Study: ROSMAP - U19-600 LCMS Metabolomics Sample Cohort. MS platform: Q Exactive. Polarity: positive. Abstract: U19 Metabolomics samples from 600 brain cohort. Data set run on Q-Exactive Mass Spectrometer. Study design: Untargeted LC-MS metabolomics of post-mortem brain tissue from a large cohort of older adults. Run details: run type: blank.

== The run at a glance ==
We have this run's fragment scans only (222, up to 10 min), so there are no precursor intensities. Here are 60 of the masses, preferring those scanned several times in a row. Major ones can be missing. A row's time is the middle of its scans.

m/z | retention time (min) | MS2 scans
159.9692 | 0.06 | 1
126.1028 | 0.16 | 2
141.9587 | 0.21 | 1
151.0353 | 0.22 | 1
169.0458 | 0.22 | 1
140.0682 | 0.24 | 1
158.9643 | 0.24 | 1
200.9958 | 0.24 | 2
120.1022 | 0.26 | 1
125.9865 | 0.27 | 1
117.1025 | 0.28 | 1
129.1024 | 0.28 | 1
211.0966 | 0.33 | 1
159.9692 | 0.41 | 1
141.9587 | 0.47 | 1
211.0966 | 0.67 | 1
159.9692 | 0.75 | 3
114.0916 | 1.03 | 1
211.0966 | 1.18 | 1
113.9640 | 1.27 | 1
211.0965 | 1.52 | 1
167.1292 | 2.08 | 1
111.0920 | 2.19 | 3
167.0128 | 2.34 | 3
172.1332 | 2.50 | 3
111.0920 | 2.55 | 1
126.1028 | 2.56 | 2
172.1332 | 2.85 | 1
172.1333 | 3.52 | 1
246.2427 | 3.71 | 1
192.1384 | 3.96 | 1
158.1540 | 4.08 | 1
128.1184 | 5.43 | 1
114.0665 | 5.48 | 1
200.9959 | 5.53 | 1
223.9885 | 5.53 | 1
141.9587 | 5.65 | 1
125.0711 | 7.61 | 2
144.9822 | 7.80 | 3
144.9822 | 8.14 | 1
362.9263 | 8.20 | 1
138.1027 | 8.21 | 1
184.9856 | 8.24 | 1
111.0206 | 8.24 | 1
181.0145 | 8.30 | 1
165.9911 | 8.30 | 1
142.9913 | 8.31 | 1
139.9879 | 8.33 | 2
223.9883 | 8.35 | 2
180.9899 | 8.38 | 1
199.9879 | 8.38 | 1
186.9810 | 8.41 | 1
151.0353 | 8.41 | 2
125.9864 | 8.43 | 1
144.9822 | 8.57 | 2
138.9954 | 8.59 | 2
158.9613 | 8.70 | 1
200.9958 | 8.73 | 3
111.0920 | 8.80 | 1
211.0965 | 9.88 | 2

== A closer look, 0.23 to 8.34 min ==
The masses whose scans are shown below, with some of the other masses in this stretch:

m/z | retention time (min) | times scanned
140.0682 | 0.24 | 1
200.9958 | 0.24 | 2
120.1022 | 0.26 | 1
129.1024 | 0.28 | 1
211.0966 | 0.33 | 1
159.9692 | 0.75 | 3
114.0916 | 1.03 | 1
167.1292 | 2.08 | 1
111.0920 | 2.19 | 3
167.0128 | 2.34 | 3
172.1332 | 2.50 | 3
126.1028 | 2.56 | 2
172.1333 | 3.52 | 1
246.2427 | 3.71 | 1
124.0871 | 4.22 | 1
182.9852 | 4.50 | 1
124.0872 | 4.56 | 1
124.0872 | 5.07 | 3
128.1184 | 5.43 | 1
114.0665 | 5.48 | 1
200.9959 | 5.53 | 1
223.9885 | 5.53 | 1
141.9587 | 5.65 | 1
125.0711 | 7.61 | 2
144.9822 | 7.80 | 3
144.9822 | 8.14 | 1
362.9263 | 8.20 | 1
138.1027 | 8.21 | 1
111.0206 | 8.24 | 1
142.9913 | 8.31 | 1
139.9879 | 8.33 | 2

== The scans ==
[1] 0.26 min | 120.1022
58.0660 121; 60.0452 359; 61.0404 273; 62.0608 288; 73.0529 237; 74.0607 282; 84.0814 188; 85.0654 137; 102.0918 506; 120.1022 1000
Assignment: Likely formula C5H13NO2 ([M+H]+, ion C5H14NO2+).
Peak formulas, by exact mass: 120.1022 = C5H14NO2+ (precursor); 102.0918 = C5H12NO+ (H2O lost); 85.0654 = C5H9O+ (H2O + NH3 lost); 84.0814 = C5H10N+ (2 H2O lost); 74.0607 = C3H8NO+ (C2H6O lost); 62.0608 = C2H8NO+ (C3H6O lost); 60.0452 = C2H6NO+ (C3H8O lost); 58.0660 = C3H8N+ (C2H6O2 lost)
Chance of each structure for C5H13NO2 [M+H]+: 1-(2-hydroxyethylamino)propan-1-ol, CCC(O)NCCO 32%; something else 68%

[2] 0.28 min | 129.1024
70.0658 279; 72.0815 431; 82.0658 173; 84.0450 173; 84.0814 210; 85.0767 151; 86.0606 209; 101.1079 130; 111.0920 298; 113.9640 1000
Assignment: Likely formula C6H12N2O ([M+H]+, ion C6H13N2O+).
Peak formulas, by exact mass: 111.0920 = C6H11N2+ (H2O lost); 101.1079 = C5H13N2+ (CO lost); 86.0606 = C4H8NO+ (C2H5N lost); 85.0767 = C4H9N2+ (C2H4O lost); 84.0814 = C5H10N+ (CH3NO lost); 84.0450 = C4H6NO+ (C2H7N lost); 82.0658 = C5H8N+ (CH5NO lost); 72.0815 = C4H10N+ (C2H3NO lost); 70.0658 = C4H8N+ (C2H5NO lost)

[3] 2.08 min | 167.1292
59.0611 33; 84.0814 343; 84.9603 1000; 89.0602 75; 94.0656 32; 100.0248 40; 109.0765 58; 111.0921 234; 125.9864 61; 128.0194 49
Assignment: Ion formula C8H15N4+; adduct and structure open. This ion alone may not settle the call. Much of the strong signal is not assigned to this ion.

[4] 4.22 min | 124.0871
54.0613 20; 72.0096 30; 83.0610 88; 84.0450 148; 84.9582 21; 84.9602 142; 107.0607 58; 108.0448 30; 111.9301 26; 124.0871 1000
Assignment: Ion formula probably C6H10N3+.

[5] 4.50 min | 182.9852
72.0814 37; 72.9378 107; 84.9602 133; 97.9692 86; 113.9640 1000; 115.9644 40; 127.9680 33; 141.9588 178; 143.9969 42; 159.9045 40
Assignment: Reads as inorganic or metal-containing ion.

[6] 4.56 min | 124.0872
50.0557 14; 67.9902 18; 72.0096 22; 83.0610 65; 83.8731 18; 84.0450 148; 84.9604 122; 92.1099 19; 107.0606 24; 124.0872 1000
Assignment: Ion formula probably C6H10N3+.

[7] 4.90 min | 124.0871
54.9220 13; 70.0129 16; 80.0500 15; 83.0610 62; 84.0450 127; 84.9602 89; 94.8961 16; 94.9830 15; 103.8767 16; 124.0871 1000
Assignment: Ion formula probably C6H10N3+.

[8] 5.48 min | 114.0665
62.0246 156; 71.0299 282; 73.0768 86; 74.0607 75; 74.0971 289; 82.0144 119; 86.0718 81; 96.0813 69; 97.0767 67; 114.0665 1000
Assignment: Ion formula probably C4H8N3O+. This spectrum alone may not be enough to confirm it.

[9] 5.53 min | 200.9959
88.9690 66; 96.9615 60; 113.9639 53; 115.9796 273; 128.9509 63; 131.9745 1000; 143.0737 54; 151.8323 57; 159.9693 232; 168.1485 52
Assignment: Reads as inorganic or metal-containing ion.

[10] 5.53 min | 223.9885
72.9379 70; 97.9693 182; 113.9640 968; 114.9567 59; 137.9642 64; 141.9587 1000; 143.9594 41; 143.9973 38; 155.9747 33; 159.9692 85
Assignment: Reads as inorganic or metal-containing ion.

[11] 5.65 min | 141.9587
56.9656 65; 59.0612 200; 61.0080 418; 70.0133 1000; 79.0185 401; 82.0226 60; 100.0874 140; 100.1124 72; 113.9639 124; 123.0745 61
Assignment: Reads as inorganic or metal-containing ion. This scan alone may not settle the call.

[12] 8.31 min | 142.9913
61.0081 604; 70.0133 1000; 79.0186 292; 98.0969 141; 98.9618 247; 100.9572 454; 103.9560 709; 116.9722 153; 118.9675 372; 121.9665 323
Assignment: Reads as inorganic or metal-containing ion.

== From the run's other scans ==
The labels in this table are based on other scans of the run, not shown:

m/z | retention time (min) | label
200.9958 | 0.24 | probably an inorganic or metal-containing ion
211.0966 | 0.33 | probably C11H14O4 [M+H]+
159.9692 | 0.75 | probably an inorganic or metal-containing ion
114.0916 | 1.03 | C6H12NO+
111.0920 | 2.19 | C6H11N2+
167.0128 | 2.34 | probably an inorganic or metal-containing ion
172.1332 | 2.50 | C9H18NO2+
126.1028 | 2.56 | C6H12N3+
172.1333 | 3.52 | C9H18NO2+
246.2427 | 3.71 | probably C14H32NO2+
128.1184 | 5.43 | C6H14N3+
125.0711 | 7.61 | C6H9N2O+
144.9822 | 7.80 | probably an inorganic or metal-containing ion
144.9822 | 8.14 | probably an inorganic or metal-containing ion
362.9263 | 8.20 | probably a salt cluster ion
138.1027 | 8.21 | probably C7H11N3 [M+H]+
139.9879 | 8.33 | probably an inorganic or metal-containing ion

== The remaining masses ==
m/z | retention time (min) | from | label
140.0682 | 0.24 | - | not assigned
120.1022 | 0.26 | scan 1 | probably C5H13NO2 [M+H]+
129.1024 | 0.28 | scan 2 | probably C6H12N2O [M+H]+
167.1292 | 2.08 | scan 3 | probably C8H15N4+ (the spectrum may be mixed)
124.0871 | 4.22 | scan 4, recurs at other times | tentatively C6H10N3+ (perhaps background, or a peak's tail)
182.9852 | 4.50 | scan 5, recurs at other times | probably an inorganic or metal-containing ion (perhaps background, or a peak's tail)
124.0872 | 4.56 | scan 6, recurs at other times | tentatively C6H10N3+ (perhaps background, or a peak's tail)
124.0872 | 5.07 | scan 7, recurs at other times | tentatively C6H10N3+ (perhaps background, or a peak's tail)
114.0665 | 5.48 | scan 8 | tentatively C4H8N3O+
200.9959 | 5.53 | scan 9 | probably an inorganic or metal-containing ion
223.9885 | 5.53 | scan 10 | probably an inorganic or metal-containing ion
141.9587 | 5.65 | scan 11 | probably an inorganic or metal-containing ion
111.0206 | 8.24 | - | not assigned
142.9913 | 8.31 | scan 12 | probably an inorganic or metal-containing ion